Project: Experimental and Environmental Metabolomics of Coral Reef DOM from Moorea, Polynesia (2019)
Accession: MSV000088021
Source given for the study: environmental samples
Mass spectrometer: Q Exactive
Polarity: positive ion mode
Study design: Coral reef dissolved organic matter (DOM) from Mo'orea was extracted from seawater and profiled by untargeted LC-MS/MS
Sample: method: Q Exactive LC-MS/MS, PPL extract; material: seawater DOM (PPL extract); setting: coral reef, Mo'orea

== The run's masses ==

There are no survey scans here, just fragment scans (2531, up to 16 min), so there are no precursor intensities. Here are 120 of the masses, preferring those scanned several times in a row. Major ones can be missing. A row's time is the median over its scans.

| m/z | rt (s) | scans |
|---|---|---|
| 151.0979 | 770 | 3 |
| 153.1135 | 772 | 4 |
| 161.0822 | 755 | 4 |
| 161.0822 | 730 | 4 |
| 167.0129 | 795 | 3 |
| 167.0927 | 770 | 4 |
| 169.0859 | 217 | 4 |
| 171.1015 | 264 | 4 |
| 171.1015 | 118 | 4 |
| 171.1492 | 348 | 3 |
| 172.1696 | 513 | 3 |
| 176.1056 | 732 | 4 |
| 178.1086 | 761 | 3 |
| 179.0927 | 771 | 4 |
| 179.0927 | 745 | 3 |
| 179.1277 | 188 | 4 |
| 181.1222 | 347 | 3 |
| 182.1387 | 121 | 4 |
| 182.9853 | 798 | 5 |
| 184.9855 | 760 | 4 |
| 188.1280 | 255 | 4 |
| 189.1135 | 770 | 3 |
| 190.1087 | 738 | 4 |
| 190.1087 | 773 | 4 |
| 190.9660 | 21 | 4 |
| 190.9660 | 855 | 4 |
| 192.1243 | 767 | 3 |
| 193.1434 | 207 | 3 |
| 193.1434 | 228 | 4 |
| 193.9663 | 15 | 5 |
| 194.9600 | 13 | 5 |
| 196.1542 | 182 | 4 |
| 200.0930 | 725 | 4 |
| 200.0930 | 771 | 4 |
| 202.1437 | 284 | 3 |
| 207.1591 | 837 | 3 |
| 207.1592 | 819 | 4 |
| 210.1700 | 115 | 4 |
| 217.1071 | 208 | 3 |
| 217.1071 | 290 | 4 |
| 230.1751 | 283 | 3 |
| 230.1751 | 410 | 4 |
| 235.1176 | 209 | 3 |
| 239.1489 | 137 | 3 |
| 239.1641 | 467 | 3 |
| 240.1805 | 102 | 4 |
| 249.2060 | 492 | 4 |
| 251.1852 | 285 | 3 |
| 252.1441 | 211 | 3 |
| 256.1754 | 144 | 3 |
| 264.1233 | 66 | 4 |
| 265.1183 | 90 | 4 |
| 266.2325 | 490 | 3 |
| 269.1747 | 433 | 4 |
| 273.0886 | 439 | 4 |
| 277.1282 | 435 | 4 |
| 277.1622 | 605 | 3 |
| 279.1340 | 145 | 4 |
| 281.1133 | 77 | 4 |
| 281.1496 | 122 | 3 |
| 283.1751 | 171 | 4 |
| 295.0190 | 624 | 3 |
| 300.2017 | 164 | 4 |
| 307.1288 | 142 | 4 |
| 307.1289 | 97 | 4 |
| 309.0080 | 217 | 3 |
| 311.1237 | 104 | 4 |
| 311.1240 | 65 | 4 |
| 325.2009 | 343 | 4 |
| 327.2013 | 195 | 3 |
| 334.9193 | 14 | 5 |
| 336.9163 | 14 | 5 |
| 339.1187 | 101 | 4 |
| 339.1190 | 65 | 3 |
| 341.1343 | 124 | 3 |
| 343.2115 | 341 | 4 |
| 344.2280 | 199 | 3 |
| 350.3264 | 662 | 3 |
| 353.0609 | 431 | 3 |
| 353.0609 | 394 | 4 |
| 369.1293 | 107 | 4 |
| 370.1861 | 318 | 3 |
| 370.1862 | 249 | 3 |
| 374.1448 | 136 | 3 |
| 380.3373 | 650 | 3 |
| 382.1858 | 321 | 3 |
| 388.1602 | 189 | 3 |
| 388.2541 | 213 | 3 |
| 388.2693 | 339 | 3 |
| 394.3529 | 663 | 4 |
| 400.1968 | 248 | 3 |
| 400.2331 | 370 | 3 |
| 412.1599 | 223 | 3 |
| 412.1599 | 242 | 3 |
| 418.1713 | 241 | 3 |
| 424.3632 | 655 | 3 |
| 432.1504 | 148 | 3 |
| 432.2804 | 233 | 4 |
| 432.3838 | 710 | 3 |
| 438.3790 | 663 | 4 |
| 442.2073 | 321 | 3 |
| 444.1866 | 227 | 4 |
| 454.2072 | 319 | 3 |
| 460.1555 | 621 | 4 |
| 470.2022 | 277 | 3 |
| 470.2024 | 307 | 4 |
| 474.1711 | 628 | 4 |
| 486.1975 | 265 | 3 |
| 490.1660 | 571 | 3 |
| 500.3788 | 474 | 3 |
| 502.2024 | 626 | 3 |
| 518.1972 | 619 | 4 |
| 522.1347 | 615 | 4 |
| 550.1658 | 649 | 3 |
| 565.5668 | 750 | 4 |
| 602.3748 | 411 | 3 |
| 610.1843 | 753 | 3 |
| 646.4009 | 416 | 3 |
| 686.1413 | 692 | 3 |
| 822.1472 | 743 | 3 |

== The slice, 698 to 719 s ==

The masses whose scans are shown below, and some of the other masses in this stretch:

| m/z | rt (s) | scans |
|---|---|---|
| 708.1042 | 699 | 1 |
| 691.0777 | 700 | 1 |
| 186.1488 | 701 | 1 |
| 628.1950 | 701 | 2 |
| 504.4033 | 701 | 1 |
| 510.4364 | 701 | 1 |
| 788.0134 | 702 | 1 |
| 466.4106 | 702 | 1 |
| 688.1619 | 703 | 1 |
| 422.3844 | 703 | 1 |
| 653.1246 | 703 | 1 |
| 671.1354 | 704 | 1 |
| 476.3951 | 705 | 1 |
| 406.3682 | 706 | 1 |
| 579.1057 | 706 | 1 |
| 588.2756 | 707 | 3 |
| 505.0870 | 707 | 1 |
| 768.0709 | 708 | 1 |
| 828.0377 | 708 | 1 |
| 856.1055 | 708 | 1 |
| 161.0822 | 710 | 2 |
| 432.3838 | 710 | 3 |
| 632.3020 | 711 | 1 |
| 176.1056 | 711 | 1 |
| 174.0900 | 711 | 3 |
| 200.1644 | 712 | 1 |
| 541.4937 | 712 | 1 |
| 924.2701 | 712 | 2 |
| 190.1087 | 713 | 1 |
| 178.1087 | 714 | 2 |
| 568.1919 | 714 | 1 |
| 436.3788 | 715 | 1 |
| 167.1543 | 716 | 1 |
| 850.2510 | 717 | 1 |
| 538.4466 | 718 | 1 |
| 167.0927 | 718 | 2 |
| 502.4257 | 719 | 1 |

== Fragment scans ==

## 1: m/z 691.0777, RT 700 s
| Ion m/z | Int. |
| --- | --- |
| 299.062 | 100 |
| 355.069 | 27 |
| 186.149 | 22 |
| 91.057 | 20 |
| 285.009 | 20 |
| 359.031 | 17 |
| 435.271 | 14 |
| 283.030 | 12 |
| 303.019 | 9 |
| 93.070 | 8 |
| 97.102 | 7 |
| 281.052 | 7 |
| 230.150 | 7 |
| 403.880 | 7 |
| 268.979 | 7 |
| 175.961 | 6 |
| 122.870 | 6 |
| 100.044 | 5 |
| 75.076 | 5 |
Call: Likely siloxane background ion. Estimated probability 0.95.

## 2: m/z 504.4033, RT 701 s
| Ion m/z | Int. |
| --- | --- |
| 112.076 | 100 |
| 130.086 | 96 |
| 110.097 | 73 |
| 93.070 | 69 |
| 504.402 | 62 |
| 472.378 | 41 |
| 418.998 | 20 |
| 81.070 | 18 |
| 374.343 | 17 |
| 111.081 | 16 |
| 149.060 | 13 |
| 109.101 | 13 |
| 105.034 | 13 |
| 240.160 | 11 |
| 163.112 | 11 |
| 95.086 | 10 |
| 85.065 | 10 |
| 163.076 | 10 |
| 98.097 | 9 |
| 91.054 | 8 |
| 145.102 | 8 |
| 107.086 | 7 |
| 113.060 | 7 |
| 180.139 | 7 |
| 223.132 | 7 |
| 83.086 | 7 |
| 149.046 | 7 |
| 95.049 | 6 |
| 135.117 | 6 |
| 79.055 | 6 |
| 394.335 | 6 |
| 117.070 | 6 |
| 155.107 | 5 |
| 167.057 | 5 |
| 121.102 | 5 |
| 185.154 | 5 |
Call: Losses from the precursor: CH4O to 472.378. Fragments with one fitting formula: 167.057 C6H7N4O2+, 163.112 C11H15O+, 155.107 C9H15O2+, 149.046 C6H5N4O+, 135.117 C10H15+, 130.086 C6H12NO2+, 117.070 C9H9+, 113.060 C6H9O2+, 112.076 C6H10NO+, 110.097 C7H12N+, 109.101 C8H13+, 107.086 C8H11+, 98.097 C6H12N+, 95.086 C7H11+, 95.049 C6H7O+, 93.070 C7H9+, 91.054 C7H7+, 83.086 C6H11+, 79.055 C6H7+. Candidate ion formulas, none certain: C31H54NO4+ 0.32. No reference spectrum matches.

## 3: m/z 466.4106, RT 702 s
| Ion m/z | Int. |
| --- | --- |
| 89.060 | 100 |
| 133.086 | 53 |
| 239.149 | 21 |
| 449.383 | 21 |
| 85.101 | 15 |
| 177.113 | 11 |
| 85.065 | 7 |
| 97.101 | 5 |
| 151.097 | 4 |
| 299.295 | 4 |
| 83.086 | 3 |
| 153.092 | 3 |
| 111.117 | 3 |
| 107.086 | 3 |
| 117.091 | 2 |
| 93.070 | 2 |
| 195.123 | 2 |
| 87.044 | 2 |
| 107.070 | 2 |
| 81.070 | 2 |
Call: [M+NH4]+ of C25H52O6; a weak lead is CCCCCCCCCCCCCCCOCCOCCOCCOCCOCCO or something close to it. Estimated probability 0.52. Class: Organooxygen compounds.
Peaks: m/z 85.065 C5H9O+; m/z 85.101 C6H13+; m/z 97.101 C7H13+; m/z 151.097 C6H15O4+; m/z 239.149 C10H23O6+; m/z 449.383 C25H53O6+ (loss of NH3)

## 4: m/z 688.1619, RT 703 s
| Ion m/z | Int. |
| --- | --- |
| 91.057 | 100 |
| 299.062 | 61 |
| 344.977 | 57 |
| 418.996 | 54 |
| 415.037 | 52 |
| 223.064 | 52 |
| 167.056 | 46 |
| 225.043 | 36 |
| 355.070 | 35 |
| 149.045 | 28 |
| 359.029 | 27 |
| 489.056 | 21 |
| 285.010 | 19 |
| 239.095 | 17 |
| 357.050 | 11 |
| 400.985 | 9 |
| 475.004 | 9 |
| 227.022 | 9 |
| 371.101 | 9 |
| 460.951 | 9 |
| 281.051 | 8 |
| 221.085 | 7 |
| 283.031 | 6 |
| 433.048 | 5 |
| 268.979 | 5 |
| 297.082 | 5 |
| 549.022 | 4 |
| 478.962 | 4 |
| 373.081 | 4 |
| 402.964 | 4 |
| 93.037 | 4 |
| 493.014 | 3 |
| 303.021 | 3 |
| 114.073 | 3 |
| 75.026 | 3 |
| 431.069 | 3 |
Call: Likely siloxane background ion. Estimated probability 0.95.

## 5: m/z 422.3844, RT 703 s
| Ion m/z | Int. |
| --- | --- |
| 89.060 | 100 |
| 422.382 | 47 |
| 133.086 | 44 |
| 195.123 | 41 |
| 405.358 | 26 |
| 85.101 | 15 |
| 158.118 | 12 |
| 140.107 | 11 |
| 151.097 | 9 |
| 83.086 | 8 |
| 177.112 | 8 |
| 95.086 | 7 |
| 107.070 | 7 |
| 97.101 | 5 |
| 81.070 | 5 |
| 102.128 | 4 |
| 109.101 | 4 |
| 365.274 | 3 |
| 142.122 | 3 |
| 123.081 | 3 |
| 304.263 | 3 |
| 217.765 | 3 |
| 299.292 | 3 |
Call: [M+NH4]+ of C23H48O5; a weak lead is 2-[2-[2-(2-pentadecoxyethoxy)ethoxy]ethoxy]ethanol, CCCCCCCCCCCCCCCOCCOCCOCCOCCO or something close to it. Estimated probability 0.56. Class: Organooxygen compounds.
Peaks: m/z 81.070 C6H9+; m/z 83.086 C6H11+; m/z 85.101 C6H13+; m/z 95.086 C7H11+; m/z 97.101 C7H13+; m/z 107.070 C4H11O3+; m/z 151.097 C6H15O4+; m/z 158.118 C8H16NO2+; m/z 195.123 C8H19O5+; m/z 405.358 C23H49O5+ (loss of NH3); m/z 422.382 C23H52NO5+ (precursor)

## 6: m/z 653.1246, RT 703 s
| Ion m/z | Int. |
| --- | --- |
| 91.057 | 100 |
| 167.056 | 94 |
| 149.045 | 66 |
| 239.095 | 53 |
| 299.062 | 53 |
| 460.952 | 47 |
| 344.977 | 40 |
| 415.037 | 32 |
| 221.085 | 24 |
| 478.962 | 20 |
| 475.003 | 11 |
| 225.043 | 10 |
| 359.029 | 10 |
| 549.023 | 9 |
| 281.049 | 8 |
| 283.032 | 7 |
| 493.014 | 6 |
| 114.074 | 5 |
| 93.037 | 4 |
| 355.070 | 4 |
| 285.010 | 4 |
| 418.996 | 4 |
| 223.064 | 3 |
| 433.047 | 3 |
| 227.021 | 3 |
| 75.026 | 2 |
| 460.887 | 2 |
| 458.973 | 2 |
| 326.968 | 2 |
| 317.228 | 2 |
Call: Likely siloxane background ion. Estimated probability 0.95.

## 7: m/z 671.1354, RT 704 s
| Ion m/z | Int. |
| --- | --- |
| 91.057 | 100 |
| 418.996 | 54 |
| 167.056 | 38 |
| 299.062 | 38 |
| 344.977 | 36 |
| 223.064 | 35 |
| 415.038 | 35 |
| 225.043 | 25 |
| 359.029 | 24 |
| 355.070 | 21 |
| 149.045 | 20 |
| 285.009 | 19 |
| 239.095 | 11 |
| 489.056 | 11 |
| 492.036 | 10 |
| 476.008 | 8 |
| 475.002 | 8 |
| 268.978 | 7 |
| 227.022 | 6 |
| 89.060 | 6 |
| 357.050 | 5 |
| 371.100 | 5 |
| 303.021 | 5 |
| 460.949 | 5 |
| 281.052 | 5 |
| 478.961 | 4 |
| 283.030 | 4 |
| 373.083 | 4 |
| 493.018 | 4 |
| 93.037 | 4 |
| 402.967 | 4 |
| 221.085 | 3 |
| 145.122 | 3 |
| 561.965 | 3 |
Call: Likely siloxane background ion. Estimated probability 0.95.

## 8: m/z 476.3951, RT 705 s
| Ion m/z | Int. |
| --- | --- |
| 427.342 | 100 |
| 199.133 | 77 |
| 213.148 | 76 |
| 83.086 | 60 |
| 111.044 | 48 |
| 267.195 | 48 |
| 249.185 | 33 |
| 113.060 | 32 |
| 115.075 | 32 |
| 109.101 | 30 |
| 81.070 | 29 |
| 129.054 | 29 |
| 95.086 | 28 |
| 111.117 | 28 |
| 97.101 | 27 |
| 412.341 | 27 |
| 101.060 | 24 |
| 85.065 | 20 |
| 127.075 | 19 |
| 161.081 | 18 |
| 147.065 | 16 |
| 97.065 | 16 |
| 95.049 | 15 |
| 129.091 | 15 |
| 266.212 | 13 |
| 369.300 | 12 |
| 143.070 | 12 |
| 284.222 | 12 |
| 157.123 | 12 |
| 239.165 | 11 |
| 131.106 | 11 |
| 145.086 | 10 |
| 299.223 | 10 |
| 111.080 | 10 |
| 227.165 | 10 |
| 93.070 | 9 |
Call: Ion formula probably C26H54NO6+. Estimated probability 0.75.
Peaks: m/z 81.070 C6H9+; m/z 83.086 C6H11+; m/z 85.065 C5H9O+; m/z 93.070 C7H9+; m/z 95.049 C6H7O+; m/z 95.086 C7H11+; m/z 97.065 C6H9O+; m/z 97.101 C7H13+; m/z 101.060 C5H9O2+; m/z 109.101 C8H13+; m/z 111.044 C6H7O2+; m/z 111.080 C7H11O+; m/z 111.117 C8H15+; m/z 113.060 C6H9O2+; m/z 115.075 C6H11O2+; m/z 127.075 C7H11O2+; m/z 129.054 C6H9O3+; m/z 129.091 C7H13O2+; m/z 131.106 C7H15O2+; m/z 143.070 C7H11O3+; m/z 145.086 C7H13O3+; m/z 147.065 C6H11O4+; m/z 157.123 C9H17O2+; m/z 161.081 C7H13O4+; m/z 199.133 C11H19O3+; m/z 213.148 C12H21O3+; m/z 227.165 C13H23O3+; m/z 239.165 C14H23O3+; m/z 249.185 C16H25O2+; m/z 412.341 C24H46NO4+; m/z 427.342 C25H47O5+

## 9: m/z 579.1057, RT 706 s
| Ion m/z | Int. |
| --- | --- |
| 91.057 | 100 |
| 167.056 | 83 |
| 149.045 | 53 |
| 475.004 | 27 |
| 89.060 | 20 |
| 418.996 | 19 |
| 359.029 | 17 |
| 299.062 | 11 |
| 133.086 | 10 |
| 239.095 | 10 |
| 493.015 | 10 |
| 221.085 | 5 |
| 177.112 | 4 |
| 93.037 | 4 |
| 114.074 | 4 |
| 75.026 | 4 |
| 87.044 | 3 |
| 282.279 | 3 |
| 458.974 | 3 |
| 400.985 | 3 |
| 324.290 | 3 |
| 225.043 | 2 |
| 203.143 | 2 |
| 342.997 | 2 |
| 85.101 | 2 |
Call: Likely siloxane background ion. Estimated probability 0.95.

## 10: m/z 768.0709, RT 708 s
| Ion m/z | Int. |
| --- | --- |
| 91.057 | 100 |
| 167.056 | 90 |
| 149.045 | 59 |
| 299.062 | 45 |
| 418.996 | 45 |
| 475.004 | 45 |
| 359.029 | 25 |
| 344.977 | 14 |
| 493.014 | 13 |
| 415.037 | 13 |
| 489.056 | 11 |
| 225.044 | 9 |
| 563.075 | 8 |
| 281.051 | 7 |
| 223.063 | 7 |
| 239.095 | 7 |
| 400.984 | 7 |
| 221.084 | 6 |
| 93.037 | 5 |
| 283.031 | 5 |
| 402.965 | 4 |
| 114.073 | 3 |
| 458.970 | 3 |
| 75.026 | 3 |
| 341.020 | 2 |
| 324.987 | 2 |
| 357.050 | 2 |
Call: Likely siloxane background ion. Estimated probability 0.95.

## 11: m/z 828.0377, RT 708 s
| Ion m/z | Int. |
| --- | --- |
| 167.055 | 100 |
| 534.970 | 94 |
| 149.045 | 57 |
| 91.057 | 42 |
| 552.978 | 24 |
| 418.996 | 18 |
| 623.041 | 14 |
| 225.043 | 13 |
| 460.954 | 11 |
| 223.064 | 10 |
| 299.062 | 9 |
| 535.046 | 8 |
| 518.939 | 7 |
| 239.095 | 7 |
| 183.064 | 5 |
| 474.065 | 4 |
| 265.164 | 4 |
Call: Likely siloxane background ion. Estimated probability 0.95.

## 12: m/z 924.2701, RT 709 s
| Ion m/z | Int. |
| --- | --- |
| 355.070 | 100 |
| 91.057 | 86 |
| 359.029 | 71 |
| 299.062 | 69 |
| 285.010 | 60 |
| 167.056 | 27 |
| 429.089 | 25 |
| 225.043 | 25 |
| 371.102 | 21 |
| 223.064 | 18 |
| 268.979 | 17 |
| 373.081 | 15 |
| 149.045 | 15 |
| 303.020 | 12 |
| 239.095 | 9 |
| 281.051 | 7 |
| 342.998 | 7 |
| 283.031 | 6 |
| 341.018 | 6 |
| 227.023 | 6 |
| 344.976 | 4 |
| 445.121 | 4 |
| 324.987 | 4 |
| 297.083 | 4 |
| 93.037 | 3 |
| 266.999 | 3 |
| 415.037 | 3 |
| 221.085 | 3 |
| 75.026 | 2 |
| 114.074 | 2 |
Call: Likely siloxane background ion. Estimated probability 0.95.

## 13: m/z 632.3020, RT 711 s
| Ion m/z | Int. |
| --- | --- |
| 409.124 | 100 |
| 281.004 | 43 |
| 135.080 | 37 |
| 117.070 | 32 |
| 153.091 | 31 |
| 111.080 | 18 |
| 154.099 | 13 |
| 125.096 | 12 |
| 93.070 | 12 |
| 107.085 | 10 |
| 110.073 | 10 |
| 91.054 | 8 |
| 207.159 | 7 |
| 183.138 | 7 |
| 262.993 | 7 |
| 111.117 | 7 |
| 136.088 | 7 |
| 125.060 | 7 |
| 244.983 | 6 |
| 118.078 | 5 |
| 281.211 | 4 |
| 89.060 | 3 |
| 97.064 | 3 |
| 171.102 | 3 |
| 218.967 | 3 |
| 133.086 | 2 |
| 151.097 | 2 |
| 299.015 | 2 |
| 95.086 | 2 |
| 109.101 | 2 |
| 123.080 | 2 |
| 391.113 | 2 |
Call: Fragments with one fitting formula: 153.091 C9H13O2+, 135.080 C9H11O+, 125.096 C8H13O+, 125.060 C7H9O2+, 117.070 C9H9+, 111.117 C8H15+, 111.080 C7H11O+, 107.085 C8H11+, 93.070 C7H9+, 91.054 C7H7+. No confident formula. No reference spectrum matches.

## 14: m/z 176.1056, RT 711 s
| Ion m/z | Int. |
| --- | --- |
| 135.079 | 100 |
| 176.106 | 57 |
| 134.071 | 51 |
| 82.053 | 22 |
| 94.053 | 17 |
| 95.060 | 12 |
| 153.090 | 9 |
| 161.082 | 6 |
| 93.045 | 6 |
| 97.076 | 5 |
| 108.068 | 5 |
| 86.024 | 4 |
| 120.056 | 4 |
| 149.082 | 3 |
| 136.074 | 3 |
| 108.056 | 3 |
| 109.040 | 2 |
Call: Fragments with one fitting formula: 161.082 C8H9N4+, 134.071 C7H8N3+. No confident formula. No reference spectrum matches.

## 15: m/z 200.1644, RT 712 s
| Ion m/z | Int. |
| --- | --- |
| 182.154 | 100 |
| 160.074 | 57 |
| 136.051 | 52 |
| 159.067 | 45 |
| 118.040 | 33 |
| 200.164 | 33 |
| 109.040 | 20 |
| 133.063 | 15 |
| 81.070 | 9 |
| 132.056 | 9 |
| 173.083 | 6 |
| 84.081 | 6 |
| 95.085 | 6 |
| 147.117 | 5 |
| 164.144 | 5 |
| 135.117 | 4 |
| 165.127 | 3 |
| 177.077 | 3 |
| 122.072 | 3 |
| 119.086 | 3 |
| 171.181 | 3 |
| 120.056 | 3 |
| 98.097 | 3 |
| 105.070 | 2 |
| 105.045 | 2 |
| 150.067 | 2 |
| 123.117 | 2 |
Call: Likely formula C11H21NO2 ([M+H]+, ion C11H22NO2+). Much of the strong signal is not assigned to this ion.

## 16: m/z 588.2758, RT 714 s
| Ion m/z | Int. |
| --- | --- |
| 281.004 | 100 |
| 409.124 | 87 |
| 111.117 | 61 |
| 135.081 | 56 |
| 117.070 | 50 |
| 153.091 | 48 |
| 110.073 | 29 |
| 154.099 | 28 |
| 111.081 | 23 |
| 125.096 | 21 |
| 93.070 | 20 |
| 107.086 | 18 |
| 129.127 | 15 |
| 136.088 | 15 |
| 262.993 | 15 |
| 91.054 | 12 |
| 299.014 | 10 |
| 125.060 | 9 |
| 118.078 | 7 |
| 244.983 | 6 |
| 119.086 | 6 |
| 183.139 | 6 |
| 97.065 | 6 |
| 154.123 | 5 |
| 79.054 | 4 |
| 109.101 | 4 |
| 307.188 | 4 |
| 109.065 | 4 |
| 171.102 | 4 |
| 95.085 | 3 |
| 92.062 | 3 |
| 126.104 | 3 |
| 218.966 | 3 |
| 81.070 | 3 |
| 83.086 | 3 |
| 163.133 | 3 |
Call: Fragments with one fitting formula: 153.091 C9H13O2+, 135.081 C9H11O+, 129.127 C8H17O+, 125.096 C8H13O+, 125.060 C7H9O2+, 119.086 C9H11+, 117.070 C9H9+, 111.117 C8H15+, 111.081 C7H11O+, 107.086 C8H11+, 97.065 C6H9O+, 93.070 C7H9+, 91.054 C7H7+. No confident formula. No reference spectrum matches.

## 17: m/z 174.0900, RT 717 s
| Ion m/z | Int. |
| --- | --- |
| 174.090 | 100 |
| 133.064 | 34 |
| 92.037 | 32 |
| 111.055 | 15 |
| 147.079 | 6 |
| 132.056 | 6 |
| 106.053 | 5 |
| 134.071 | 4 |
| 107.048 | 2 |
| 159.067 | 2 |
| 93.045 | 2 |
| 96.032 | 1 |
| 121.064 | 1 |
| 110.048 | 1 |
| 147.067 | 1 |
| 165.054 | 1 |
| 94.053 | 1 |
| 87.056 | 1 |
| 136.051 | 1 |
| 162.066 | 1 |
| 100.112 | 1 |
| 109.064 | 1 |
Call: Losses from the precursor: HCN to 147.079. Fragments with one fitting formula: 159.067 C8H7N4+, 134.071 C7H8N3+, 132.056 C7H6N3+. No confident formula. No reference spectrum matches.

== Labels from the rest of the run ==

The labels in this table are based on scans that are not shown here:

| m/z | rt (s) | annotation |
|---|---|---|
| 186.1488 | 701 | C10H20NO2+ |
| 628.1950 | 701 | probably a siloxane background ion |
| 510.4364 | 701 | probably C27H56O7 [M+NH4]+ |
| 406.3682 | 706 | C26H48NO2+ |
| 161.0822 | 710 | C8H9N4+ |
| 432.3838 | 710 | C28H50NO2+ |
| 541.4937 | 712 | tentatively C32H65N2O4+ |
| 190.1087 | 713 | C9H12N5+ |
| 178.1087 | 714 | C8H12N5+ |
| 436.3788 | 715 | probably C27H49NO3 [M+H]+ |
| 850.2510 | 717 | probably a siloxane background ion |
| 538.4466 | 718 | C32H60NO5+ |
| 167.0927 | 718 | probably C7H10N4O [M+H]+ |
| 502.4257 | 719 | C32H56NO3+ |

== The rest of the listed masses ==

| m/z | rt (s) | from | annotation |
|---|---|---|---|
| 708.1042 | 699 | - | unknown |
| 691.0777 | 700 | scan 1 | probably a siloxane background ion |
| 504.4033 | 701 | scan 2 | unknown |
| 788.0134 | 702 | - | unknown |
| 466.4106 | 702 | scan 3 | tentatively CCCCCCCCCCCCCCCOCCOCCOCCOCCOCCO or an isomer, C25H52O6 [M+NH4]+, usually a lab contaminant |
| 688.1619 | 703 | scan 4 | probably a siloxane background ion |
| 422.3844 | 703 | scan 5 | tentatively 2-[2-[2-(2-pentadecoxyethoxy)ethoxy]ethoxy]ethanol or an isomer, C23H48O5 [M+NH4]+, usually a lab contaminant |
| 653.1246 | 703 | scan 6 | probably a siloxane background ion |
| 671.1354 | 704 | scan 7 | probably a siloxane background ion |
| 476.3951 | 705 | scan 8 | tentatively C26H54NO6+ |
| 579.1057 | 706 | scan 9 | probably a siloxane background ion |
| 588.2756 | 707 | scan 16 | unknown |
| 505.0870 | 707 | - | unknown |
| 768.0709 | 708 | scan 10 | probably a siloxane background ion |
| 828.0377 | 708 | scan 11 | probably a siloxane background ion |
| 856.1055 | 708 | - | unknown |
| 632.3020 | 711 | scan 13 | unknown |
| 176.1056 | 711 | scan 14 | unknown |
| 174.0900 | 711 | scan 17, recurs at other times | unknown (perhaps background, or a peak's tail) |
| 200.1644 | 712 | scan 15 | probably C11H21NO2 [M+H]+ (the spectrum may be mixed) |
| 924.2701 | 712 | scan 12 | probably a siloxane background ion |
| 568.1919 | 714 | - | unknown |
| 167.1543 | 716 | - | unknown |